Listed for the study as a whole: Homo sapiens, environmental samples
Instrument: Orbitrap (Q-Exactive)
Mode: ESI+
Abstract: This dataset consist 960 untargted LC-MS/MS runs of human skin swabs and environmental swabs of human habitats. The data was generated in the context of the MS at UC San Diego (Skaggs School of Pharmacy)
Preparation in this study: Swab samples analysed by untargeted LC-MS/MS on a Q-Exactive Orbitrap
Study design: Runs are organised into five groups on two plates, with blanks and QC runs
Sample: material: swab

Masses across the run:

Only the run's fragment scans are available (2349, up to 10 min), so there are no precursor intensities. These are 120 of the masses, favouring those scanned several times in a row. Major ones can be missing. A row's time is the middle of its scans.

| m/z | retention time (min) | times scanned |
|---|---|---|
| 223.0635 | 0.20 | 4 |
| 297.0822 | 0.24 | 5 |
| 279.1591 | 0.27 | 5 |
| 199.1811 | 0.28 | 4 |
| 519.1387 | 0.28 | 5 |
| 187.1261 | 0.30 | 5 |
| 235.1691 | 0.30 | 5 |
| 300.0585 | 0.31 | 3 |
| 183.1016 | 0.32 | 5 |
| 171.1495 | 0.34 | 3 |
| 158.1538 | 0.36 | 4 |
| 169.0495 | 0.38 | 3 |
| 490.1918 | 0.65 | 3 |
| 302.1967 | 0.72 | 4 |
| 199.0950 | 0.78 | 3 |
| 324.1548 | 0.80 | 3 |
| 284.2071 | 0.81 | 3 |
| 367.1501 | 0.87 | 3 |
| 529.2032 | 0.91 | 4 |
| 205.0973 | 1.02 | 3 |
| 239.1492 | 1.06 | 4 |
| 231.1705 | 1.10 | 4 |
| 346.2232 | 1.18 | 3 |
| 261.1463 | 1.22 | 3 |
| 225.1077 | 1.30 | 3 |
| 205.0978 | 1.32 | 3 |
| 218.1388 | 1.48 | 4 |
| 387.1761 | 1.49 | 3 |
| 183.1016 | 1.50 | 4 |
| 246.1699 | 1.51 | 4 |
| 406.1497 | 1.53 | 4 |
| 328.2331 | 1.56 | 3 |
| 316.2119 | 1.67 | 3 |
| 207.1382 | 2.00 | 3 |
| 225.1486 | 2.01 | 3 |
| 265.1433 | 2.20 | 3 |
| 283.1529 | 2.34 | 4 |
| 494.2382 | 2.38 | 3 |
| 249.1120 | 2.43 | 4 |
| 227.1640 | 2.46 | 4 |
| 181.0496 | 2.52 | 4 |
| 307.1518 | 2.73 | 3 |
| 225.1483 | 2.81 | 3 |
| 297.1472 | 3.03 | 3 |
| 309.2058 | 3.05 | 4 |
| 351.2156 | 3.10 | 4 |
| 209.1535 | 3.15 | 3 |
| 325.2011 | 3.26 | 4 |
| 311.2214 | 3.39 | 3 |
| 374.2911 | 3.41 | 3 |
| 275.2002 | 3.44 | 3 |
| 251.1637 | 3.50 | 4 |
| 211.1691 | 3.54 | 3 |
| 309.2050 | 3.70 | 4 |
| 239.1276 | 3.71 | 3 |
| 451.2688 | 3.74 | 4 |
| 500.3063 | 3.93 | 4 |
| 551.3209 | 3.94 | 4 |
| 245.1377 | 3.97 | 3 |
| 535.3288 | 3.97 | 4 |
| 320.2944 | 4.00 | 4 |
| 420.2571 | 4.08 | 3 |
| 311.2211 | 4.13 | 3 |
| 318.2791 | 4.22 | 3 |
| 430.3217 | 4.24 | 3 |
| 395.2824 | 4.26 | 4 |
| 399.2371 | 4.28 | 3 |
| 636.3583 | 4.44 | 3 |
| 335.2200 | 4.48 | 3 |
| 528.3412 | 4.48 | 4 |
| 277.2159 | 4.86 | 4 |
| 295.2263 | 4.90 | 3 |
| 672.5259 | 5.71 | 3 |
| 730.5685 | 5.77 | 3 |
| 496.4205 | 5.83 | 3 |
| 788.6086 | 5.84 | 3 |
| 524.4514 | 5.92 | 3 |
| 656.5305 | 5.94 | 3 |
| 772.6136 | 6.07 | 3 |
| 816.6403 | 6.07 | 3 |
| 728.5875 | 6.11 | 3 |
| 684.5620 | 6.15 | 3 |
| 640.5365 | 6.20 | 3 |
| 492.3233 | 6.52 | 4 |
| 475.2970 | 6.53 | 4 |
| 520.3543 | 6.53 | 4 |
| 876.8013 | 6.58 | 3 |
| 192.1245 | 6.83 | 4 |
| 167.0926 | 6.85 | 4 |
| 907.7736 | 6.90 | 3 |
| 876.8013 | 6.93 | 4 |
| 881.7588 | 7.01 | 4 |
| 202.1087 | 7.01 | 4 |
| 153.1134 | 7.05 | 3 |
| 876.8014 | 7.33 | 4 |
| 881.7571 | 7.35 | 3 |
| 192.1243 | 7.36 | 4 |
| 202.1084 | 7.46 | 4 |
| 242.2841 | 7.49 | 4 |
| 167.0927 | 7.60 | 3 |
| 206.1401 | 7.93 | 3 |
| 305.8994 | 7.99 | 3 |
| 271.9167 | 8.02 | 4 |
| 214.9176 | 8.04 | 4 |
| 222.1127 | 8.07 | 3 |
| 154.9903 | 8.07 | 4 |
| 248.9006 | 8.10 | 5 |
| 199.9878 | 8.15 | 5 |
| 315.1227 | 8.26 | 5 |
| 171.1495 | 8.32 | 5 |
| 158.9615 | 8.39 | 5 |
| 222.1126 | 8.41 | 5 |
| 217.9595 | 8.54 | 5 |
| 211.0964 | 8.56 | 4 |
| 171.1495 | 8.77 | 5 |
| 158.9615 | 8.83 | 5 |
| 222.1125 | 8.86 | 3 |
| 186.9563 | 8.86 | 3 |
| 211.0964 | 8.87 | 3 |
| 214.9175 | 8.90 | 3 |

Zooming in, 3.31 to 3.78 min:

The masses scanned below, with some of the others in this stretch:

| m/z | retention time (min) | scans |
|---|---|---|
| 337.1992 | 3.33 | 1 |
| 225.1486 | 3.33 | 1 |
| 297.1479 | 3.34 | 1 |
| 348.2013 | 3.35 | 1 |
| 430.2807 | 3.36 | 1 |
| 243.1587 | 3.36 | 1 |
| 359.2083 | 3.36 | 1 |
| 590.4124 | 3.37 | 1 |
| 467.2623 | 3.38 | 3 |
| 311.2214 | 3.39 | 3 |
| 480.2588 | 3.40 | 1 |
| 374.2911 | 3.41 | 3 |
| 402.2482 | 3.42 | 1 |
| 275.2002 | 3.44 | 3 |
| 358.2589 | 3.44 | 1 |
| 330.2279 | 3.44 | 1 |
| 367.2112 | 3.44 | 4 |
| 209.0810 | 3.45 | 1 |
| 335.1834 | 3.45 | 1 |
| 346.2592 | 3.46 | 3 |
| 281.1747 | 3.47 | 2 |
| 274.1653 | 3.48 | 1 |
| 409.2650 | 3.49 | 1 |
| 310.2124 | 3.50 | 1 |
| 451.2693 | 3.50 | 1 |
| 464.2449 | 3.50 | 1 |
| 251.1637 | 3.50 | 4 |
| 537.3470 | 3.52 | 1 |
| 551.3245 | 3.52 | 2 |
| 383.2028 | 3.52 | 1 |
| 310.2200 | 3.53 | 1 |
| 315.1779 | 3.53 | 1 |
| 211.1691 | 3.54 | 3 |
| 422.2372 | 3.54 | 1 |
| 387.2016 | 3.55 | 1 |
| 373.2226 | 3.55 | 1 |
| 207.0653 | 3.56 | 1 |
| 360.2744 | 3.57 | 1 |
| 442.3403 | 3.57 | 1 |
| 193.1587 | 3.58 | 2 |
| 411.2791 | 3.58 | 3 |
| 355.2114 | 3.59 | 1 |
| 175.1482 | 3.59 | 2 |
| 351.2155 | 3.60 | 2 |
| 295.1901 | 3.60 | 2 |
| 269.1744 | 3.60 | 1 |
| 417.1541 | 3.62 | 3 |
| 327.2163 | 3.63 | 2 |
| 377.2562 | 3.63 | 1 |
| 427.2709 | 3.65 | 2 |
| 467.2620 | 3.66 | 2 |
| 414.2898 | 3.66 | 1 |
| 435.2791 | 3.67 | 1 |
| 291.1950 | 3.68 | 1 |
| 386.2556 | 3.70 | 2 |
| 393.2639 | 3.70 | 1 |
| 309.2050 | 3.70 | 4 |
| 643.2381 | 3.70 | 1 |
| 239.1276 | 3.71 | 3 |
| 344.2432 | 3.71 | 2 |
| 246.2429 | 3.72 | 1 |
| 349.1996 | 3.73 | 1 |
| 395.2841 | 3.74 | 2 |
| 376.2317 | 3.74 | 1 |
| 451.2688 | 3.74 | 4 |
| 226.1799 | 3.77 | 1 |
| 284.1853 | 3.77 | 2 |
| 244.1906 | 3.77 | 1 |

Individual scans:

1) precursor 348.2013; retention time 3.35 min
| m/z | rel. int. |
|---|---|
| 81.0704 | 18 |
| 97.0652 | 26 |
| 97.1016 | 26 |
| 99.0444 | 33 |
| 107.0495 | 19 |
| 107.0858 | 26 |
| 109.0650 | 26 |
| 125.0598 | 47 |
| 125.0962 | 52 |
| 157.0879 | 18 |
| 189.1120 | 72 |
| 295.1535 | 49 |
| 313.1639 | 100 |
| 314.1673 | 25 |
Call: Precursor loses H2O + NH3 to 313.1639. Assigned product ions: 313.1639 C16H25O6+, 295.1535 C16H23O5+, 189.1120 C9H17O4+, 125.0962 C8H13O+. Ion formula probably C16H30NO7+.

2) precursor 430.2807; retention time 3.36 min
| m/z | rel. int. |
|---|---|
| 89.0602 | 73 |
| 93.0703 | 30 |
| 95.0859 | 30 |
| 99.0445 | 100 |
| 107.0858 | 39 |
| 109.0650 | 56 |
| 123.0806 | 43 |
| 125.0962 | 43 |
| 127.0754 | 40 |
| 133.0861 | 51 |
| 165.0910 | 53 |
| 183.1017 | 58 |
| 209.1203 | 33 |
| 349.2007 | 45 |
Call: Ion formula C22H40NO7+; adduct and structure open. A better scan would help confirm this.

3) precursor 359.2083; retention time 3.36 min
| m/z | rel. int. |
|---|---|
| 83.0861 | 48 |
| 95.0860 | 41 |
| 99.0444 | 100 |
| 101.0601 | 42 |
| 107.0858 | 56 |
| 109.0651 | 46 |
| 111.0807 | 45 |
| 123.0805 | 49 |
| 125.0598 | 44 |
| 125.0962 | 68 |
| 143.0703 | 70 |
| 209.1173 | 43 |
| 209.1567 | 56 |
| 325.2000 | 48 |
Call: Ion formula probably C18H31O7+. This ion alone may not settle the call.

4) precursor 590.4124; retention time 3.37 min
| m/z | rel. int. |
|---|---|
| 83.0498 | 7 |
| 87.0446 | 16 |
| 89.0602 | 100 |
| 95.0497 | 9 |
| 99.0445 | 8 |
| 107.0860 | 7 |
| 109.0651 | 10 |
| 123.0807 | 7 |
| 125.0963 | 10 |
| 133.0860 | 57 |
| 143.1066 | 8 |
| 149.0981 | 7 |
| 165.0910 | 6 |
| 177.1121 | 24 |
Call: Ion formula probably C27H60NO12+. A better scan would help confirm this.

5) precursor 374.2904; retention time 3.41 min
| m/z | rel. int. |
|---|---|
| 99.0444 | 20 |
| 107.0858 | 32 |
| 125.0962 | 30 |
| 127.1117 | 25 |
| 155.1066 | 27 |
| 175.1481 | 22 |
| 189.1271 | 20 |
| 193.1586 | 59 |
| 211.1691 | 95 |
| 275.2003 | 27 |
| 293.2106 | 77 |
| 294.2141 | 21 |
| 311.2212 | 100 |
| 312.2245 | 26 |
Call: Ion formula probably C20H40NO5+. A better scan would help confirm this.

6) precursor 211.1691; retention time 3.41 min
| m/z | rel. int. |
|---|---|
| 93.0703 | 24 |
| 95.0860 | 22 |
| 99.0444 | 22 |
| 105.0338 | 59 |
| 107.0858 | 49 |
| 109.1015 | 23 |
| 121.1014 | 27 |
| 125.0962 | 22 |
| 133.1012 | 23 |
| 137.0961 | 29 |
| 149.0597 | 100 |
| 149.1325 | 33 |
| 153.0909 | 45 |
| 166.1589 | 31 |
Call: Fragment formulas: 153.0909 C9H13O2+, 149.1325 C11H17+, 137.0961 C9H13O+, 107.0858 C8H11+. Ion C13H23O2+, likely [M+H]+ of C13H22O2; structure open.

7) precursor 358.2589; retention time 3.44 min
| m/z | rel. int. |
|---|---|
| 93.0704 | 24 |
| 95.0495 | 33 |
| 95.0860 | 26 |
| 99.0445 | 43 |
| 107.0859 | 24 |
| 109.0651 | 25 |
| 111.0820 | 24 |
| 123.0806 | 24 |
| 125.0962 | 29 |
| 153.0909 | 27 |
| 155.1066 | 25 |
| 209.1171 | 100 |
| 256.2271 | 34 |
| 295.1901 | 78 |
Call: Ion formula probably C19H36NO5+. A better scan would help confirm this.

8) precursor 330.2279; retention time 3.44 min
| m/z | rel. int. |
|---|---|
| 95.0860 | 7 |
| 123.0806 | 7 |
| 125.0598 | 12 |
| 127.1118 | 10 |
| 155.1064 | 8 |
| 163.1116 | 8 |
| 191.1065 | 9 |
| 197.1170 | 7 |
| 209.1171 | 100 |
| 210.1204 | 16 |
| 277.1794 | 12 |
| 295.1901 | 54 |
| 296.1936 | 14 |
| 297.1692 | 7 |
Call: Precursor loses H2O + NH3 to 295.1901. Assigned ions: 295.1901 C17H27O4+, 277.1794 C17H25O3+, 125.0598 C7H9O2+. Ion C17H32NO5+, likely [M+NH4]+ of C17H28O5; structure open. Some main peaks are unassigned, so the spectrum may be mixed.

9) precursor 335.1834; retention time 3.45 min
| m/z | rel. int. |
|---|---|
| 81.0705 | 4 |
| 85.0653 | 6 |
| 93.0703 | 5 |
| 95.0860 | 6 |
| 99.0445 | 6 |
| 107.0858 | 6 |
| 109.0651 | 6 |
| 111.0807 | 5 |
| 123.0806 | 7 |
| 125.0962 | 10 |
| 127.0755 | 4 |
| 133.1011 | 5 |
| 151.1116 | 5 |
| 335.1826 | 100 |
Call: Elutes with scan 8, and together they fit one molecule, C17H28O5, as [M+NH4]+ there and [M+Na]+ here. So this ion is probably C17H28NaO5+.

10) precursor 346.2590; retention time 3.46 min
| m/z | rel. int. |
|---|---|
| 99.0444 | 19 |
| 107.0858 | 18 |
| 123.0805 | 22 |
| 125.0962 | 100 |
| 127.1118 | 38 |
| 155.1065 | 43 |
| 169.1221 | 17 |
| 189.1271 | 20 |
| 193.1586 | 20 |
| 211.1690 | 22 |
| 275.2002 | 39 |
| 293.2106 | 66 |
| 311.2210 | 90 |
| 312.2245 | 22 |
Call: Peaks explained: 311.2210 C18H31O4+, 293.2106 C18H29O3+, 155.1065 C9H15O2+, 125.0962 C8H13O+. Ion C18H36NO5+, likely [M+NH4]+ of C18H32O5; structure open.

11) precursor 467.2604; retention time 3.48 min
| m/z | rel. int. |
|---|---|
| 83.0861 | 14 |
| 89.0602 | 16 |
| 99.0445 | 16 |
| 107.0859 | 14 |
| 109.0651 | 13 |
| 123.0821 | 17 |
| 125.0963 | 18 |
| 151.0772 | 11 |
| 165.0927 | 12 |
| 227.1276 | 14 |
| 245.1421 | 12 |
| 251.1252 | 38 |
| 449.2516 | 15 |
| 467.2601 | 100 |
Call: Precursor loses H2O to 449.2516. Ion C23H40NaO8+, likely [M+Na]+ of C23H40O8; structure open. A better scan would help confirm this.

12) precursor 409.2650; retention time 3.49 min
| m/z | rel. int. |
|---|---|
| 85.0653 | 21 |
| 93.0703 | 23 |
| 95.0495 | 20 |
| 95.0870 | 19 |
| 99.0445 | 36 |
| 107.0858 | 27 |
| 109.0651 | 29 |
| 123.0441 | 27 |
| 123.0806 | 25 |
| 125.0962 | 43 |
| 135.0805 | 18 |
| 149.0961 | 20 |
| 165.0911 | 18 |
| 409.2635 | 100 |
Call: Small ions: 125.0962 C8H13O+, 123.0441 C7H7O2+, 109.0651 C7H9O+, 107.0858 C8H11+, 99.0445 C5H7O2+. No confident formula. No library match.

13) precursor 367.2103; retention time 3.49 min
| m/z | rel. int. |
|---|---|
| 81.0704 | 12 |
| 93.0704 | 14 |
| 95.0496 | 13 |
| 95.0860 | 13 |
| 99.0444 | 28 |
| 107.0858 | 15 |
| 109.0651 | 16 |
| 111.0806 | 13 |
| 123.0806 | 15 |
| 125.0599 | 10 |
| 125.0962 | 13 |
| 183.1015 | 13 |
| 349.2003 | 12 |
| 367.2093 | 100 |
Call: Precursor loses H2O to 349.2003. Tentative formulas, best first: C20H31O6+ 0.88. Assuming C20H31O6+: assigned product ions: 123.0806 C8H11O+, 109.0651 C7H9O+, 107.0858 C8H11+, 99.0444 C5H7O2+, 95.0860 C7H11+, 93.0704 C7H9+. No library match. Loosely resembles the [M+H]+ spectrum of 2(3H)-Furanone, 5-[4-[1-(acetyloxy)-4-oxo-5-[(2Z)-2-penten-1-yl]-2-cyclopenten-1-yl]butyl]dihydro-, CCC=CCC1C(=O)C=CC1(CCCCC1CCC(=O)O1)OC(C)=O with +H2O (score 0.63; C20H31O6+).

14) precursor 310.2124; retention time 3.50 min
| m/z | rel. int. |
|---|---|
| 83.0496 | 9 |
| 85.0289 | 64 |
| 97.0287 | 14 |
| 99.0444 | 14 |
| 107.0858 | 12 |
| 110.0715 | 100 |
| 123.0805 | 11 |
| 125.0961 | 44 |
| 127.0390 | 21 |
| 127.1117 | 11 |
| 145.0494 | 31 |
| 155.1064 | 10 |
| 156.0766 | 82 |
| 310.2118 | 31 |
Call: Assigned product ions: 156.0766 C6H10N3O2+, 110.0715 C5H8N3+. Neutral formula C16H27N3O3 ([M+H]+); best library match C10:0 N-Acyl Histidine, SMILES CCCCCCCCCC(=O)NC(Cc1c[nH]cn1)C(=O)O. Regioisomers cannot be ruled out by MS2.

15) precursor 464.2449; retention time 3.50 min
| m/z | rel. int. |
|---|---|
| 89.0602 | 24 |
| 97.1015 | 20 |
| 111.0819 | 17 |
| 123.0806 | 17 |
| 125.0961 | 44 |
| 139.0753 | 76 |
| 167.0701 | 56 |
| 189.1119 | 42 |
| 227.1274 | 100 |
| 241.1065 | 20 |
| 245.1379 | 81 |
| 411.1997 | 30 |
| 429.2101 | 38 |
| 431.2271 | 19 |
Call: Small ions: 125.0961 C8H13O+, 123.0806 C8H11O+, 97.1015 C7H13+, 89.0602 C4H9O2+. Often a marker: 89.0602 (polyethylene glycol unit); isomers are possible. Tentative formulas, best first: C25H38NO5S+ 0.09. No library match.

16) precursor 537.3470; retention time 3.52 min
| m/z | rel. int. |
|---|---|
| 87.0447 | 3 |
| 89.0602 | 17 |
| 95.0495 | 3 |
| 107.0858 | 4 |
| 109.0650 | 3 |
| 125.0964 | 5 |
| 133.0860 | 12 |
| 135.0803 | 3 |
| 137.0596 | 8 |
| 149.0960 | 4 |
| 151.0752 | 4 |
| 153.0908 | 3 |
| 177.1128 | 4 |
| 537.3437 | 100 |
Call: Small ions: 133.0860 C6H13O3+, 125.0964 C8H13O+, 107.0858 C8H11+, 89.0602 C4H9O2+, 87.0447 C4H7O2+. Often a marker: 133.0860 (polyethylene glycol unit), 89.0602 (polyethylene glycol unit); isomers are possible. No confident formula. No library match.

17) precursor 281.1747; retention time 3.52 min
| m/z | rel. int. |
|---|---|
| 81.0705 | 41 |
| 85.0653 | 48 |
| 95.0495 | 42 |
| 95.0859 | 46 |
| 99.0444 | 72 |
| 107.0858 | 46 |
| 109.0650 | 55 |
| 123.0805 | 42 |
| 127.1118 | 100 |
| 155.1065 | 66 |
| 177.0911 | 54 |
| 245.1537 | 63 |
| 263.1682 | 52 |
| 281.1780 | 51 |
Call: Precursor loses 2 H2O to 245.1537. Tentative formulas, best first: C16H25O4+ 0.79. Top candidate: [M+H]+ of C16H24O4. Assuming C16H25O4+: assigned ions: 245.1537 C16H21O2+, 177.0911 C11H13O2+, 155.1065 C9H15O2+, 127.1118 C8H15O+, 109.0650 C7H9O+, 99.0444 C5H7O2+. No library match.

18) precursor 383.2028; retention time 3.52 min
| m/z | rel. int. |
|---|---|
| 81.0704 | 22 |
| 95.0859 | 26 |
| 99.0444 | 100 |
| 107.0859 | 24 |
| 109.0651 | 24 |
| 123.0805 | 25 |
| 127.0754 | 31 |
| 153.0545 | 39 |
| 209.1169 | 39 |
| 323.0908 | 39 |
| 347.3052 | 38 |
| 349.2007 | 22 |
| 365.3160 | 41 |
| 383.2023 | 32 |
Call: Ion formula probably C18H32NaO7+. The call may need more than this one scan.
Possible structures for C18H32O7 [M+Na]+ (probability): Tributyl citrate, CCCCOC(=O)CC(O)(CC(=O)OCCCC)C(=O)OCCCC: 0.43; not listed: 0.57

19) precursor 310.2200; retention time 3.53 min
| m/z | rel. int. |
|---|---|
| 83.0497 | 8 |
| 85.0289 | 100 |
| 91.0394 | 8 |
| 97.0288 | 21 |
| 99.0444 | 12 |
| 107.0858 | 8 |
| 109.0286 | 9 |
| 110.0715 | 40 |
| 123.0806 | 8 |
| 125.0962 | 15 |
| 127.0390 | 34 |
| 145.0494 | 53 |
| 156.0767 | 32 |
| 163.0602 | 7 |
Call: Small ions: 125.0962 C8H13O+, 109.0286 C6H5O2+, 99.0444 C5H7O2+, 97.0288 C5H5O2+, 85.0289 C4H5O2+. No confident formula. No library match.

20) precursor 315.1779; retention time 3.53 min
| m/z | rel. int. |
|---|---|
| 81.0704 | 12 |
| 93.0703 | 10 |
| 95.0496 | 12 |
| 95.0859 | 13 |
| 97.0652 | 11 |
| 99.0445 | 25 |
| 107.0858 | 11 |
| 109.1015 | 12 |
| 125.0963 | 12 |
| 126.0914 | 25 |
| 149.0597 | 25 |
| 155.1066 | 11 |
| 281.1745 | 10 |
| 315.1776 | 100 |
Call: Small ions: 126.0914 C7H12NO+, 99.0445 C5H7O2+, 95.0859 C7H11+, 95.0496 C6H7O+, 81.0704 C6H9+. No confident formula. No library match.

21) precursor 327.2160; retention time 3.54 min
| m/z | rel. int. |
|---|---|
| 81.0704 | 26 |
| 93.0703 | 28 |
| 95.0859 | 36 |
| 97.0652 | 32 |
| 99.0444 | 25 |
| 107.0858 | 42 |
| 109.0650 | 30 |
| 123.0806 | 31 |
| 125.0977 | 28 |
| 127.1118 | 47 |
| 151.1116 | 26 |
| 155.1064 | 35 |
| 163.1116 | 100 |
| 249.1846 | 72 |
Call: Ion C18H31O5+, likely [M+H]+ of C18H30O5; structure open.

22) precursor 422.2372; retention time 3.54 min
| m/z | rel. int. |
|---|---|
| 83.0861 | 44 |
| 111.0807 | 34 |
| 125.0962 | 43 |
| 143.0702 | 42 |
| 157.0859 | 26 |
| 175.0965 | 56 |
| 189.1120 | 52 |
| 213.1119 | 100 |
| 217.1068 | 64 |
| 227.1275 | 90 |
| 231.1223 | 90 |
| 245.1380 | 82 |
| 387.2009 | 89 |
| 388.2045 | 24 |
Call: Precursor loses H2O + NH3 to 387.2009. Peaks explained: 387.2009 C19H31O8+, 245.1380 C12H21O5+, 231.1223 C11H19O5+, 227.1275 C12H19O4+, 217.1068 C10H17O5+, 213.1119 C11H17O4+. Ion formula probably C19H36NO9+.

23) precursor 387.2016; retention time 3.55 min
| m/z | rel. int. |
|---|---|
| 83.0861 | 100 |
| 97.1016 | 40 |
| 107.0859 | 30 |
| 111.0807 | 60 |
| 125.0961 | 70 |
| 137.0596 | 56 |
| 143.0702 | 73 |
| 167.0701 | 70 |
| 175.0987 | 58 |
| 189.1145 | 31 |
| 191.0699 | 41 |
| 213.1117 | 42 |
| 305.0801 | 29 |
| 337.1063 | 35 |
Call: Small ions: 125.0961 C8H13O+, 111.0807 C7H11O+, 107.0859 C8H11+, 97.1016 C7H13+, 83.0861 C6H11+. No confident formula. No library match.

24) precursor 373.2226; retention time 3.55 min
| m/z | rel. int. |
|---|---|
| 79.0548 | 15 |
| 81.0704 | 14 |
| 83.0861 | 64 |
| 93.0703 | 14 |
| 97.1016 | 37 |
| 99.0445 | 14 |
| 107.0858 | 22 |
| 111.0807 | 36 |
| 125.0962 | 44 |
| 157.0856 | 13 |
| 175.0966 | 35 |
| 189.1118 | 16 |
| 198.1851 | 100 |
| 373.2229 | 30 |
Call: Ion formula probably C19H33O7+. A better scan would help confirm this.

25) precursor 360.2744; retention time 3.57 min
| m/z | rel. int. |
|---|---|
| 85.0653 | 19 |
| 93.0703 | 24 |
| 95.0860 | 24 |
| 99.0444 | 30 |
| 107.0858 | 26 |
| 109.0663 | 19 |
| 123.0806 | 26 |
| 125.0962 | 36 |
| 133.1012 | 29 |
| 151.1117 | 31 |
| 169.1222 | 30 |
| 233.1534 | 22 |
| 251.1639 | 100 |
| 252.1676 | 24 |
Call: Ion formula probably C19H38NO5+. This ion alone may not settle the call.

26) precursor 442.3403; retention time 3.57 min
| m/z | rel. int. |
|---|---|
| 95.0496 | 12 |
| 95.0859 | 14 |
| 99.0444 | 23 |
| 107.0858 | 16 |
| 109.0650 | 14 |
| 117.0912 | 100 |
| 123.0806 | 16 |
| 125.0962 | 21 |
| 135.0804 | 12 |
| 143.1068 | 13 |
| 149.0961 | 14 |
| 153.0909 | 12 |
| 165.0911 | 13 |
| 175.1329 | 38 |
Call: Fragment formulas: 175.1329 C9H19O3+, 125.0962 C8H13O+, 117.0912 C6H13O2+, 99.0444 C5H7O2+. [M+NH4]+ of C21H44O8; probably PPG (7), CC(O)COC(C)COC(C)COC(C)COC(C)COC(C)COC(C)CO or a near isomer. Likely class: Organooxygen compounds.
Possible structures for C21H44O8 [M+NH4]+ (probability): PPG (7), CC(O)COC(C)COC(C)COC(C)COC(C)COC(C)COC(C)CO: 0.43; OCCCOCCCOCCCOCCCOCCCOCCCOCCCO: 0.10; CC(O)COCC(C)OCC(C)OCC(C)OCC(C)OCC(C)OCC(C)O: 0.07; not listed: 0.40

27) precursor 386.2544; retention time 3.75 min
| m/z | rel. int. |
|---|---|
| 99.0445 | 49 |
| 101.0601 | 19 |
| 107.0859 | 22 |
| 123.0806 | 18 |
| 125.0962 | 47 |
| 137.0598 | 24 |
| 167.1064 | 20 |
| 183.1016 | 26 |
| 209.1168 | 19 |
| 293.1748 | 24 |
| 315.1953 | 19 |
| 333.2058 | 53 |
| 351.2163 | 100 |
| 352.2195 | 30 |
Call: Ion C20H36NO6+, likely [M+NH4]+ of C20H32O6; structure open. A better scan would help confirm this.

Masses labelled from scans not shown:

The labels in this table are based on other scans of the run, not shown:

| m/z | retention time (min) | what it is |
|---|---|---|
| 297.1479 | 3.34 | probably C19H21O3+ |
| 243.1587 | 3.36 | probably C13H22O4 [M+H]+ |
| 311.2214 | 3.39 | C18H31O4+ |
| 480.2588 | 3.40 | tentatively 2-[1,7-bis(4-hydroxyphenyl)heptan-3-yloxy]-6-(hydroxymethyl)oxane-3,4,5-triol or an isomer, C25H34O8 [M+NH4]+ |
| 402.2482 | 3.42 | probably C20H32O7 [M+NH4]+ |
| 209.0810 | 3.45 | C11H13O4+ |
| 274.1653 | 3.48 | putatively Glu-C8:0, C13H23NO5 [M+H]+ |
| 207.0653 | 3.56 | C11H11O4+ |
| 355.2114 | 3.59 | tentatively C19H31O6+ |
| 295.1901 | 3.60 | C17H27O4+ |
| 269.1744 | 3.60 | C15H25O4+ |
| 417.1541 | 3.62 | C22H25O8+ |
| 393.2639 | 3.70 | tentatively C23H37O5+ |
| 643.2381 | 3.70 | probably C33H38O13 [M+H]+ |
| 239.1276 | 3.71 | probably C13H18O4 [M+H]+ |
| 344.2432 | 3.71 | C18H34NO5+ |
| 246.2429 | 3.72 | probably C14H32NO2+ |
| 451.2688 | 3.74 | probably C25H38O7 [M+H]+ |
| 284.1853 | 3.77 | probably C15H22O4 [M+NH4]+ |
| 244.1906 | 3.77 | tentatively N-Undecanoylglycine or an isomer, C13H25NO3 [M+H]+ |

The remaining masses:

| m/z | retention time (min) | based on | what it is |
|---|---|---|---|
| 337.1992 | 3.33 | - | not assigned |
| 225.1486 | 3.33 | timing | probably [M+H-H2O]+ of the molecule that gives 243.1587 (C13H22O4) |
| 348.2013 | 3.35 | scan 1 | tentatively C16H30NO7+ |
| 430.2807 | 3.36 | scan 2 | probably C22H40NO7+ |
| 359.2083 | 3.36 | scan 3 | tentatively C18H31O7+ |
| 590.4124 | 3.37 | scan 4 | tentatively C27H60NO12+ |
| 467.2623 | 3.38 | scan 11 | probably C23H40O8 [M+Na]+ |
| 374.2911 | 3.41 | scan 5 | tentatively C20H40NO5+ |
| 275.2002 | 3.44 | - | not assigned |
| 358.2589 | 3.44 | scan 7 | tentatively C19H36NO5+ |
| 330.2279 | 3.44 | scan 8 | probably C17H28O5 [M+NH4]+ (the spectrum may be mixed) |
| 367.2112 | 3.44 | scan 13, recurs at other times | not assigned (perhaps background, or a peak's tail) |
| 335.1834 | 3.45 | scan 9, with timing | probably [M+Na]+ of the molecule that gives 330.2279 (C17H28O5) |
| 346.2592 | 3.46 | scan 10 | probably C18H32O5 [M+NH4]+ |
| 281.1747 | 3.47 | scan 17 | not assigned |
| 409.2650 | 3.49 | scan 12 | not assigned |
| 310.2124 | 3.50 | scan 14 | putatively C10:0 N-Acyl Histidine, C16H27N3O3 [M+H]+ |
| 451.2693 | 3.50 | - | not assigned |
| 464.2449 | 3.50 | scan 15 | not assigned |
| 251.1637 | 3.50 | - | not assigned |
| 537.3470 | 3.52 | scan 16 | not assigned |
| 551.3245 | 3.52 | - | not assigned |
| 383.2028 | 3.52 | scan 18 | tentatively C18H32NaO7+ |
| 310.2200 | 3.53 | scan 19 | not assigned |
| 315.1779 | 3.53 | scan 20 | not assigned |
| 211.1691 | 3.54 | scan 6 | probably C13H22O2 [M+H]+ |
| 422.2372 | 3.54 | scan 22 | tentatively C19H36NO9+ |
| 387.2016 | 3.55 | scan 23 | not assigned |
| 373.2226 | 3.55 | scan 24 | tentatively C19H33O7+ |
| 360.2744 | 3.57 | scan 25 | tentatively C19H38NO5+ |
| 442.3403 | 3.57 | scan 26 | likely PPG (7) or an isomer, C21H44O8 [M+NH4]+, usually a lab contaminant |
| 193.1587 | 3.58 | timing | probably [M+H-H2O]+ of the molecule that gives 211.1691 (C13H22O2) |
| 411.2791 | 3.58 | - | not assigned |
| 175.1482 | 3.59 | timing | probably [M+H-2H2O]+ of the molecule that gives 211.1691 (C13H22O2) |
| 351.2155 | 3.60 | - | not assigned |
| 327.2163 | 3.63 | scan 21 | probably C18H30O5 [M+H]+ |
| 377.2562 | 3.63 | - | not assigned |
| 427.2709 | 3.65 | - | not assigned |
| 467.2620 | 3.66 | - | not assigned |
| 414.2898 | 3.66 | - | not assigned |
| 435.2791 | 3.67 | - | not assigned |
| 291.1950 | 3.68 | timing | probably [M+H-2H2O]+ of the molecule that gives 327.2163 (C18H30O5) |
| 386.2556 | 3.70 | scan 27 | probably C20H32O6 [M+NH4]+ |
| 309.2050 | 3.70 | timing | probably [M+H-H2O]+ of the molecule that gives 327.2163 (C18H30O5) |
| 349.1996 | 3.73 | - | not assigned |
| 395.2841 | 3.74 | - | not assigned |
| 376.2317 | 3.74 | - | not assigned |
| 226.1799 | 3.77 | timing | probably [M+H-H2O]+ of the molecule that gives 244.1906 (tentatively N-Undecanoylglycine or an isomer) |

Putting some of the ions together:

- At 3.36 min, 2 masses probably come from one molecule, C13H22O4: 243.1587 [M+H]+ and 225.1486 [M+H-H2O]+.
- At 3.44 min, 2 masses probably come from one molecule, C17H28O5: 330.2279 [M+NH4]+ and 335.1834 [M+Na]+.
- At 3.54 min, 3 masses probably come from one molecule, C13H22O2: 211.1691 [M+H]+, 193.1587 [M+H-H2O]+ and 175.1482 [M+H-2H2O]+.
- At 3.63 min, 3 masses probably come from one molecule, C18H30O5: 327.2163 [M+H]+, 309.2050 [M+H-H2O]+ and 291.1950 [M+H-2H2O]+.
- At 3.77 min, 2 masses probably come from one molecule, tentatively N-Undecanoylglycine or an isomer (C13H25NO3): 244.1906 [M+H]+ and 226.1799 [M+H-H2O]+.